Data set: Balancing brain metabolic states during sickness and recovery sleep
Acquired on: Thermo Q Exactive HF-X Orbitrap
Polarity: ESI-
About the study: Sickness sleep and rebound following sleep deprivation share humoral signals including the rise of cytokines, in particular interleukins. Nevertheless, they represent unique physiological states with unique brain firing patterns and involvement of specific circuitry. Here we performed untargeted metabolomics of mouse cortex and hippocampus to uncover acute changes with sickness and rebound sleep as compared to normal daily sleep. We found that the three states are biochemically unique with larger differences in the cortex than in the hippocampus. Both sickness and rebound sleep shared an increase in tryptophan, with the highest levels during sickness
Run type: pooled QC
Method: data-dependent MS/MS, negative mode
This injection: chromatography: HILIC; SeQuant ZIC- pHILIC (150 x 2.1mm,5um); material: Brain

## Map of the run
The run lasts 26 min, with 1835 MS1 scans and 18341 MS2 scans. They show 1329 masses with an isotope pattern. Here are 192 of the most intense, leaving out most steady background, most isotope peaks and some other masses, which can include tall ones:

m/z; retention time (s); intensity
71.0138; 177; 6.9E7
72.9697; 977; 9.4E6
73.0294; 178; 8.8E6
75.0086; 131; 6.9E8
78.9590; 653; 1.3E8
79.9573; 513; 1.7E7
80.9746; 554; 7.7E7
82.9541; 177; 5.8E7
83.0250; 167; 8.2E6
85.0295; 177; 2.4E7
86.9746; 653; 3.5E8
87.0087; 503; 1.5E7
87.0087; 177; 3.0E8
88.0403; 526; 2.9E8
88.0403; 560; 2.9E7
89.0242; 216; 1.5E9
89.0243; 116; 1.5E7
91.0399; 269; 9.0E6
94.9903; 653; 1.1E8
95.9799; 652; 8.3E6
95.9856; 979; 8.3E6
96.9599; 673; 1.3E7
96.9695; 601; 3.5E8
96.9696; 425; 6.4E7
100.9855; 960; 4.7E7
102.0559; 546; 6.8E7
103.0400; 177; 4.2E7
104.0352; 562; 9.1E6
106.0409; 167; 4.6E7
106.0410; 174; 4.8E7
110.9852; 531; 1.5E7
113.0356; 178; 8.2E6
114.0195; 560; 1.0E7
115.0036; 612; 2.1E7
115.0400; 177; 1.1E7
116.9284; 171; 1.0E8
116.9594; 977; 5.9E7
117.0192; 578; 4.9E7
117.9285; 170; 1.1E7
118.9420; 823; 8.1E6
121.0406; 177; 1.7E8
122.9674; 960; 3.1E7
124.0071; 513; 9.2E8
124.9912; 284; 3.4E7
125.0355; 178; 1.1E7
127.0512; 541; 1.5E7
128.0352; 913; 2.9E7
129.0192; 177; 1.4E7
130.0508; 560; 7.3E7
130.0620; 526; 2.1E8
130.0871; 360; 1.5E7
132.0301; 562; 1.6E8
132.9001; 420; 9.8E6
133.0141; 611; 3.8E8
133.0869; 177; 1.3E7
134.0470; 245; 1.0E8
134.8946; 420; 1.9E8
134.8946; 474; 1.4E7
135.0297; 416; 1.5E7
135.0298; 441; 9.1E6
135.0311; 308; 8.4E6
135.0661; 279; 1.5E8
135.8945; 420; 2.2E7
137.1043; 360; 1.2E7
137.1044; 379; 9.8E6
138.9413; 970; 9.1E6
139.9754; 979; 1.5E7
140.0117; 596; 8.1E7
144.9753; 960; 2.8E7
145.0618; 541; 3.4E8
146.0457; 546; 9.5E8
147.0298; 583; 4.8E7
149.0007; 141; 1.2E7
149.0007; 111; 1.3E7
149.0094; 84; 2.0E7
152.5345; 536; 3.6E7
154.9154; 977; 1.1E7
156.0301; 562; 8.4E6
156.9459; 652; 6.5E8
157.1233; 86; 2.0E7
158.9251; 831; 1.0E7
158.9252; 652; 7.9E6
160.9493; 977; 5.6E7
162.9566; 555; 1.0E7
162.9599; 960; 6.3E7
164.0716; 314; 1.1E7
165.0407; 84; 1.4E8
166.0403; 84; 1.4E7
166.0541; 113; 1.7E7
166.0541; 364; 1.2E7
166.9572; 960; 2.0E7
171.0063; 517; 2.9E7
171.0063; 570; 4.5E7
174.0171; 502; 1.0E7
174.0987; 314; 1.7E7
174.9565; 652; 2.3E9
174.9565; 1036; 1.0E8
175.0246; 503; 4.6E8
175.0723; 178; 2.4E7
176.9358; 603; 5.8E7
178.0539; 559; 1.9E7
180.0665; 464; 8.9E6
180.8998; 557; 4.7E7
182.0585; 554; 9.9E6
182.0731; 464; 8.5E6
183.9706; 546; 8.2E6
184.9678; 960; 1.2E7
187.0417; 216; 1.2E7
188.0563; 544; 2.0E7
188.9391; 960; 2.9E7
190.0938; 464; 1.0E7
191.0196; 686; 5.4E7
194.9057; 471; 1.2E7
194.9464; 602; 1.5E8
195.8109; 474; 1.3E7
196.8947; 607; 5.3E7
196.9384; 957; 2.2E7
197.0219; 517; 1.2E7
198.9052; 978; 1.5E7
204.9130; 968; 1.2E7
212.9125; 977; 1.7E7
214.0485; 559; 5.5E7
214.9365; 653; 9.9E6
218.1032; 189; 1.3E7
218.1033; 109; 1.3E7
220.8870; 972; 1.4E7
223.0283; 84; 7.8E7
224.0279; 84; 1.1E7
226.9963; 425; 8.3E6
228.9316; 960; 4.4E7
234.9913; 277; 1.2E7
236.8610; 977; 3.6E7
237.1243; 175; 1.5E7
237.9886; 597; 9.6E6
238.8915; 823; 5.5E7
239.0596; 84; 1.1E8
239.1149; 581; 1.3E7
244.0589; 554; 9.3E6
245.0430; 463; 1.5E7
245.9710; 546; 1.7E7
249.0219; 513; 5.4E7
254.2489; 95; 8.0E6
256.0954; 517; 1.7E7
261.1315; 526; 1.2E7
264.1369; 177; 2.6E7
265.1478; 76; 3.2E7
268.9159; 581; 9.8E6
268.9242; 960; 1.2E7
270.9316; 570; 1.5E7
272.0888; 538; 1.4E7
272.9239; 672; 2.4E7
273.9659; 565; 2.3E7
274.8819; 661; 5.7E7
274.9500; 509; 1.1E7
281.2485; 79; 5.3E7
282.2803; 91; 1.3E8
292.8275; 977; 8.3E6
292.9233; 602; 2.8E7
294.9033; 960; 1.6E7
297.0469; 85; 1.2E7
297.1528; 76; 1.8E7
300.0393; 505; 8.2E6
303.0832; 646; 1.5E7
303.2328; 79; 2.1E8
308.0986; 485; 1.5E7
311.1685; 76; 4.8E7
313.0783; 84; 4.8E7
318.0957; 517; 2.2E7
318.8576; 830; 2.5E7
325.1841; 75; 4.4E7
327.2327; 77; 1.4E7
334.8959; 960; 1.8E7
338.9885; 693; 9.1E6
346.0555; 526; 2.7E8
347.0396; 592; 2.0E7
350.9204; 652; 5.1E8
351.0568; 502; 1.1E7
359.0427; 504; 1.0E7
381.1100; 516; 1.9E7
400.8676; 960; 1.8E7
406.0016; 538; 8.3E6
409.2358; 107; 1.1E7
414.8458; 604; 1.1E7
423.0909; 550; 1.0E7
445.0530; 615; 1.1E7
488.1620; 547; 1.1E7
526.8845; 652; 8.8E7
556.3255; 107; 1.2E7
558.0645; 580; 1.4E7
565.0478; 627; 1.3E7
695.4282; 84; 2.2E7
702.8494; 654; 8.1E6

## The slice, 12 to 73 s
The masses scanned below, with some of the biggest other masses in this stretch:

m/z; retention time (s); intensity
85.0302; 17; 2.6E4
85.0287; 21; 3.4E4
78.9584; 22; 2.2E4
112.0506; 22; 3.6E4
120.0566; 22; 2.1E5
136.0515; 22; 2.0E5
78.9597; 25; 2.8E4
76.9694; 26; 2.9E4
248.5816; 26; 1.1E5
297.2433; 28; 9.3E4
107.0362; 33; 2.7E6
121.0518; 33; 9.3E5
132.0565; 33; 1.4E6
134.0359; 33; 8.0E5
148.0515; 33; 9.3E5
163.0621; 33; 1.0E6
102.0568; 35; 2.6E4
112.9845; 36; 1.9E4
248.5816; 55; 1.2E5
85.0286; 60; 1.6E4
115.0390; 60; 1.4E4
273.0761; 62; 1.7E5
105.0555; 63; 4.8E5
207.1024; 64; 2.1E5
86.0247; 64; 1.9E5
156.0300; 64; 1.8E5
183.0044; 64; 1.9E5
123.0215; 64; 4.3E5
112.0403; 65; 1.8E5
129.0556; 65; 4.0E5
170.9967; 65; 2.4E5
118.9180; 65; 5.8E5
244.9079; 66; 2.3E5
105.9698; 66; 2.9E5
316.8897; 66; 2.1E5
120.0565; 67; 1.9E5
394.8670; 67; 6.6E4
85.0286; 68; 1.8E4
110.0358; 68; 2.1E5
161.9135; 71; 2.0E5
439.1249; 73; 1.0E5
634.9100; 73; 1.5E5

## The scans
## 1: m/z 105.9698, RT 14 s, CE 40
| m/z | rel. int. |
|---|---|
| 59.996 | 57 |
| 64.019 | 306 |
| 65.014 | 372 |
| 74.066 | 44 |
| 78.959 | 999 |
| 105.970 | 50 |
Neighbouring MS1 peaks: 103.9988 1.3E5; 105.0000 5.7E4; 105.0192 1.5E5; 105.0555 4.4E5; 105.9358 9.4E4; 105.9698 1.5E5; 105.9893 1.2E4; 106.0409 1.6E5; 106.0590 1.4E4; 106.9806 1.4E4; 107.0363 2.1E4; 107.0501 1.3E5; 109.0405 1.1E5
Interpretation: Mass differences fit HCN to 78.959. The spectrum may be mixed.

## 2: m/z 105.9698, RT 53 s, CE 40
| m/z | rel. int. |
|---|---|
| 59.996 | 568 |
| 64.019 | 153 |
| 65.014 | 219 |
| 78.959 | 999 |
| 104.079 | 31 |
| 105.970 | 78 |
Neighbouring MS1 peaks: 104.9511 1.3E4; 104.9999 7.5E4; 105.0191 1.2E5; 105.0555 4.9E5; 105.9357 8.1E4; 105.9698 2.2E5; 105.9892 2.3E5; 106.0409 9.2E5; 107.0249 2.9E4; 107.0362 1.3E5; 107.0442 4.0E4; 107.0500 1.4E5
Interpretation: Mass differences fit HCN to 78.959. The spectrum may be mixed.

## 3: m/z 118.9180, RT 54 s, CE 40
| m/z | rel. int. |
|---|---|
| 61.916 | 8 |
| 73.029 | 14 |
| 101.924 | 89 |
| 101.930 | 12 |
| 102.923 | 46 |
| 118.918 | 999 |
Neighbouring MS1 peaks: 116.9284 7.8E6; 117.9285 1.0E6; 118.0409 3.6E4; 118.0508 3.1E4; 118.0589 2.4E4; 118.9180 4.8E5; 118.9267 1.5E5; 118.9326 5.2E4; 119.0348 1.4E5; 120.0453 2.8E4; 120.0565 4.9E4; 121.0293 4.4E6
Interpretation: Reads as inorganic or metal-containing ion. Estimated probability 0.80.

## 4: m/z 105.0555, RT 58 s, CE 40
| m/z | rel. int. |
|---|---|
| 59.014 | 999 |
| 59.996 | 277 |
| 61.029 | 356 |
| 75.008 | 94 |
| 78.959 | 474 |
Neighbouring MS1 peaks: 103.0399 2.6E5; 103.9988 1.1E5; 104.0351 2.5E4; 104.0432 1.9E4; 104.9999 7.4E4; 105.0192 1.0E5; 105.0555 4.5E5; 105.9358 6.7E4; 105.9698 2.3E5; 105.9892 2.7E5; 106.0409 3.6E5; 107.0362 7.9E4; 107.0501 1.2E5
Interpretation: Tentatively Diethylene glycol, OCCOCCO or a related isomer (C4H10O3, [M-H]-). Estimated probability 0.51.
Candidates for C4H10O3 [M-H]-, with the chance of each:
  Diethylene glycol, OCCOCCO, p=0.47
  other, p=0.53
Annotated peaks:
  59.014 = C2H3O2- (C2H6O lost)
  61.029 = C2H5O2- (C2H4O lost)
  75.008 = C2H3O3- (C2H6 lost)

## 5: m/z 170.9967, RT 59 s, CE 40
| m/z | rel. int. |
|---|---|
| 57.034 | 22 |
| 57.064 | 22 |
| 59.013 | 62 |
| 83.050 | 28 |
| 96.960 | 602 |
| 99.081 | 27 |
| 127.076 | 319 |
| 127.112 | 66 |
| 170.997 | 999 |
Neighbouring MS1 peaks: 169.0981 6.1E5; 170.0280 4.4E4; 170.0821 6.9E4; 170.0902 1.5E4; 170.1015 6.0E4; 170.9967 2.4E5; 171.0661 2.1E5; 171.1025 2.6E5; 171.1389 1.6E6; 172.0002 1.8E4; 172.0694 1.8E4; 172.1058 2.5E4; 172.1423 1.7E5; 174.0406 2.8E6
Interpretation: The ion is C3H7O6S-. Estimated probability 0.91. Likely class: Organic sulfuric acids and derivatives.
Annotated peaks:
  59.013 = C2H3O2-
  96.960 = HO4S- (C3H6O2 lost)
  170.997 = precursor

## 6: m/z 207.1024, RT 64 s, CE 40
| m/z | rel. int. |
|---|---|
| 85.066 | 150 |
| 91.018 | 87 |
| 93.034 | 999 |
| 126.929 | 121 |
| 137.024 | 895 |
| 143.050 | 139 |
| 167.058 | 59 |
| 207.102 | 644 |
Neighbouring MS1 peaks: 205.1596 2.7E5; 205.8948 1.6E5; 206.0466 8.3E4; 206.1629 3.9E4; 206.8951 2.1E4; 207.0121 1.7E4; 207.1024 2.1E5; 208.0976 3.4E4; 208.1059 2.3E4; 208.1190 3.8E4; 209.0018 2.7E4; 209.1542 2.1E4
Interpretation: Ion C12H15O3-, likely [M-H]- of C12H16O3; structure open. Estimated probability 1.00. Likely class: Benzene and substituted derivatives.
Candidates for C12H16O3 [M-H]-, with the chance of each:
  Isoamyl salicylate, CC(C)CCOC(=O)c1ccccc1O, p=0.32
  Amyl salicylate, CCCCCOC(=O)c1ccccc1O, p=0.21
  2-methylbutyl 2-hydroxybenzoate, CCC(C)COC(=O)c1ccccc1O, p=0.04
  other, p=0.43
Annotated peaks:
  85.066 = C5H9O-
  93.034 = C6H5O-
  137.024 = C7H5O3- (C5H10 lost)
  143.050 = C10H7O-
  207.102 = precursor

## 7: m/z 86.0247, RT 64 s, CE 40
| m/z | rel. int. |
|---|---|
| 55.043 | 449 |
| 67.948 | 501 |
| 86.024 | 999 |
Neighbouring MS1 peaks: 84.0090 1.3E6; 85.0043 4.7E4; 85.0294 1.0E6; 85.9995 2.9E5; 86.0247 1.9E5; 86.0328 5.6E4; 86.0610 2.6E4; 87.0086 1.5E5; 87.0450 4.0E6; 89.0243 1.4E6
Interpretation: The ion is C3H4NO2-. Another ion of the same compound would help confirm this. The spectrum may be mixed.

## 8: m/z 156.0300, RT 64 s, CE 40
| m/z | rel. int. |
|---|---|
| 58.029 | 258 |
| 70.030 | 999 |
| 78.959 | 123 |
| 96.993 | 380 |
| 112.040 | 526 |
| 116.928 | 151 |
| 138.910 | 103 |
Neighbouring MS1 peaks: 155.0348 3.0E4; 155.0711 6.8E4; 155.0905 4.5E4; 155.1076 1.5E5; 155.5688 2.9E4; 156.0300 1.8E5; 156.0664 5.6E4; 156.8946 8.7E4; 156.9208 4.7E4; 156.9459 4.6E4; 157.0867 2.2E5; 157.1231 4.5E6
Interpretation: The ion is C6H6NO4-. Estimated probability 1.00.
Annotated peaks:
  58.029 = C2H4NO- (C4H2O3 lost)
  70.030 = C3H4NO- (C3H2O3 lost)
  96.993 = C4HO3- (C2H5NO lost)
  112.040 = C5H6NO2- (CO2 lost)

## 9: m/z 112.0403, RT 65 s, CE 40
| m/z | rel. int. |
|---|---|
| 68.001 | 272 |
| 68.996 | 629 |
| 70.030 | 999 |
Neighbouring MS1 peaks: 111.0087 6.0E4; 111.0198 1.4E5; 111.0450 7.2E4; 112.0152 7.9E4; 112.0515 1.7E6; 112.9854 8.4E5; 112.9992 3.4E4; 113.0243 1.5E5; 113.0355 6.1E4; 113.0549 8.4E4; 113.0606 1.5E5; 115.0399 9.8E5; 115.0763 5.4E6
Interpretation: Ion C5H6NO2-, likely [M-H]- of C5H7NO2; structure open. Estimated probability 0.94.
Candidates for C5H7NO2 [M-H]-, with the chance of each:
  Glutarimide, O=C1CCCC(=O)N1, p=0.13
  N-(1-hydroxyethenyl)prop-2-enamide, C=CC(=O)NC(=C)O, p=0.13
  other, p=0.74
Annotated peaks:
  70.030 = C3H4NO- (C2H2O lost)

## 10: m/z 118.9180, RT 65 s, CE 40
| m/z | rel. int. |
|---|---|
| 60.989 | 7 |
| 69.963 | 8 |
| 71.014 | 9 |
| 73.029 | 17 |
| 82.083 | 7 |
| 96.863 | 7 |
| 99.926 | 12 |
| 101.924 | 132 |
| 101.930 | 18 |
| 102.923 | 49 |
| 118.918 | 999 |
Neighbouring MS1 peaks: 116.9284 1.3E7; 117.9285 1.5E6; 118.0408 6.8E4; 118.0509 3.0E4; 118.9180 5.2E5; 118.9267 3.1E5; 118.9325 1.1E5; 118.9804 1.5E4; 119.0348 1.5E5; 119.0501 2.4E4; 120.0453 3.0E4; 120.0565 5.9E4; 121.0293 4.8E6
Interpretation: Reads as inorganic or metal-containing ion. Estimated probability 0.80. The spectrum may be mixed.

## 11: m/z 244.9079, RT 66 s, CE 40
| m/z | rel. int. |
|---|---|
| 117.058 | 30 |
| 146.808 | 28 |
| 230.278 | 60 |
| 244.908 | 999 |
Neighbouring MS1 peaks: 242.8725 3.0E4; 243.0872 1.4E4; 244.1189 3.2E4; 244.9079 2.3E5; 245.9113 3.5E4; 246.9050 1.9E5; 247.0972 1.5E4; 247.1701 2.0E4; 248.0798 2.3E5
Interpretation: Ion formula probably C8Cl3N2O-.

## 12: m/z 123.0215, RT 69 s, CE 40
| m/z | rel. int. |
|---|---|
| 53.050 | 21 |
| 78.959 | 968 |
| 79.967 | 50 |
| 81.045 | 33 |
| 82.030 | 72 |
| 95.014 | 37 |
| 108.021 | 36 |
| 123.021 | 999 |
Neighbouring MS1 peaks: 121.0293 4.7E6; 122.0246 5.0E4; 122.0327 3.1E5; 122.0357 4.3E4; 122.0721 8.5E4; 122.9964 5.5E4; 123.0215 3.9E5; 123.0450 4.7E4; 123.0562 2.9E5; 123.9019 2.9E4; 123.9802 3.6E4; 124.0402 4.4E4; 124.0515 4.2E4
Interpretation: Ion C3H8O3P-, likely [M-H]- of C3H9O3P; structure open. Estimated probability 0.97. Likely class: Organic phosphonic acids and derivatives.
Candidates for C3H9O3P [M-H]-, with the chance of each:
  propylphosphonic acid, CCCP(=O)(O)O, p=0.28
  propan-2-ylphosphonic acid, CC(C)P(=O)(O)O, p=0.09
  other, p=0.63
Annotated peaks:
  78.959 = O3P- (C3H8 lost)
  123.021 = precursor

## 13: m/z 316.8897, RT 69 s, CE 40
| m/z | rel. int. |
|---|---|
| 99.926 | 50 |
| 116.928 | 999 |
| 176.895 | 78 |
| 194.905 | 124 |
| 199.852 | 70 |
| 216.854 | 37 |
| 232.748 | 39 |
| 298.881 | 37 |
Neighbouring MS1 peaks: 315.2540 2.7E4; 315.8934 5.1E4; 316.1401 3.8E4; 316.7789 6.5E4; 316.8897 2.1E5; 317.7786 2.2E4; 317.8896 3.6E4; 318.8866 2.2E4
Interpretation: Reads as inorganic or metal-containing ion. Estimated probability 0.80.

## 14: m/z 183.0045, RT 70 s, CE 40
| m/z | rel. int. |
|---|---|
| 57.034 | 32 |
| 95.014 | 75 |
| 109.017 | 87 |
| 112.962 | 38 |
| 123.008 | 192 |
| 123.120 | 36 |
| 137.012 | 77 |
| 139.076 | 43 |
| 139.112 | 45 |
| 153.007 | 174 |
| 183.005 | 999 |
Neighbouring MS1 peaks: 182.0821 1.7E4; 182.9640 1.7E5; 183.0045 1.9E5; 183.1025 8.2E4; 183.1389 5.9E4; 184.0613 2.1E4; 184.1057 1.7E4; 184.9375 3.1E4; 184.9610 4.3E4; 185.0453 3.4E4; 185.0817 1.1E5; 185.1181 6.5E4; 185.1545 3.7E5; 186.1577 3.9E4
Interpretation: [M-H]-, C6H4N2O5, O=[N+]([O-])c1ccc(O)c([N+](=O)[O-])c1, 2,4-Dinitrophenol [level 2] A positional isomer or stereoisomer could give the same spectrum. Belongs to Benzenoids > Phenols.
Annotated peaks:
  95.014 = C5H3O2- (CN2O3 lost)
  109.017 = C5H3NO2-•
  183.005 = precursor

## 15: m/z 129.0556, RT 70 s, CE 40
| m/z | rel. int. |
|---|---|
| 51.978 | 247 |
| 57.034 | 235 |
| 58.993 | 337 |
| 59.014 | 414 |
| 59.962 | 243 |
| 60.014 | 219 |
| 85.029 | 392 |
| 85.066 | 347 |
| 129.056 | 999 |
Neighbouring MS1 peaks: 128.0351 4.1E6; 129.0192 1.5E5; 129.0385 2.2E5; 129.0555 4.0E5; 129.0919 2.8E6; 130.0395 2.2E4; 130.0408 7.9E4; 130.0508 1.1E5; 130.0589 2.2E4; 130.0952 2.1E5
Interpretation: The ion is C6H9O3-. Estimated probability 1.00.
Annotated peaks:
  57.034 = C3H5O- (C3H4O2 lost)
  59.014 = C2H3O2- (C4H6O lost)
  85.029 = C4H5O2- (C2H4O lost)
  85.066 = C5H9O- (CO2 lost)
  129.056 = precursor

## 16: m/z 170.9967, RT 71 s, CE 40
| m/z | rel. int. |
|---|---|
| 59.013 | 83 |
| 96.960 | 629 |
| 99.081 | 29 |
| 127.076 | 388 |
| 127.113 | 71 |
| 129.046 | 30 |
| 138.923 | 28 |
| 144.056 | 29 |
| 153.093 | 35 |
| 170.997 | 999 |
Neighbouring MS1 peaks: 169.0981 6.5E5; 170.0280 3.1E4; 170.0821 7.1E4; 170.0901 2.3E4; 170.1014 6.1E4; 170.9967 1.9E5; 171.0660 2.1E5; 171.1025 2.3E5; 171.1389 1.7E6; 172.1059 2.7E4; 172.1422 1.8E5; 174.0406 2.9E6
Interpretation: The ion is C3H7O6S-. Estimated probability 0.91. Likely class: Organic sulfuric acids and derivatives.
Annotated peaks:
  59.013 = C2H3O2-
  96.960 = HO4S- (C3H6O2 lost)
  170.997 = precursor

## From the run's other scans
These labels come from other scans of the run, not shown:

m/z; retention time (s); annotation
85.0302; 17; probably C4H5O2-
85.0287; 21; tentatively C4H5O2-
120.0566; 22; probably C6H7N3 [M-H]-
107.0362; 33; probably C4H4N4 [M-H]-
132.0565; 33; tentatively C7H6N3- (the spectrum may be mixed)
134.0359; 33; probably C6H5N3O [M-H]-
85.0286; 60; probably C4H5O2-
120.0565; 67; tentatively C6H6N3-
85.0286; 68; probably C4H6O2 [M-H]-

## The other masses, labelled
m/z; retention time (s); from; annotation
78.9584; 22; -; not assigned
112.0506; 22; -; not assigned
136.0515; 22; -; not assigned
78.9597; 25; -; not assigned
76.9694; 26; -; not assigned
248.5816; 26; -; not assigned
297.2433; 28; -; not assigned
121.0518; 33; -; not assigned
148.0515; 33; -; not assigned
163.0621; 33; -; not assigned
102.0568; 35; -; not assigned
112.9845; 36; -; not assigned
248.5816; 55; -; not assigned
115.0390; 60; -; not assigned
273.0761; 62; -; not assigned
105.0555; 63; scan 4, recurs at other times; tentatively Diethylene glycol or an isomer, C4H10O3 [M-H]-, usually a lab contaminant (perhaps background, or a peak's tail)
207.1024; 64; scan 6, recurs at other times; probably C12H16O3 [M-H]- (perhaps background, or a peak's tail)
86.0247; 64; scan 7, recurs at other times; probably C3H4NO2- (the spectrum may be mixed) (perhaps background, or a peak's tail)
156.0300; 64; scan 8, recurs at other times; C6H6NO4- (perhaps background, or a peak's tail)
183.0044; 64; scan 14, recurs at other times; putatively 2,4-Dinitrophenol, C6H4N2O5 [M-H]- (perhaps background, or a peak's tail)
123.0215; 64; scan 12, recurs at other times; probably C3H9O3P [M-H]- (perhaps background, or a peak's tail)
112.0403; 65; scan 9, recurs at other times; probably C5H7NO2 [M-H]- (perhaps background, or a peak's tail)
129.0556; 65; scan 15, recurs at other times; C6H9O3- (perhaps background, or a peak's tail)
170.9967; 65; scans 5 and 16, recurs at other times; C3H7O6S- (perhaps background, or a peak's tail)
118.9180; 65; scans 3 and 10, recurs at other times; probably an inorganic or metal-containing ion (perhaps background, or a peak's tail)
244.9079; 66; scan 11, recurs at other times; tentatively C8Cl3N2O- (perhaps background, or a peak's tail)
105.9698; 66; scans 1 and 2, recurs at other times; not assigned (perhaps background, or a peak's tail)
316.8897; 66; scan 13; probably an inorganic or metal-containing ion
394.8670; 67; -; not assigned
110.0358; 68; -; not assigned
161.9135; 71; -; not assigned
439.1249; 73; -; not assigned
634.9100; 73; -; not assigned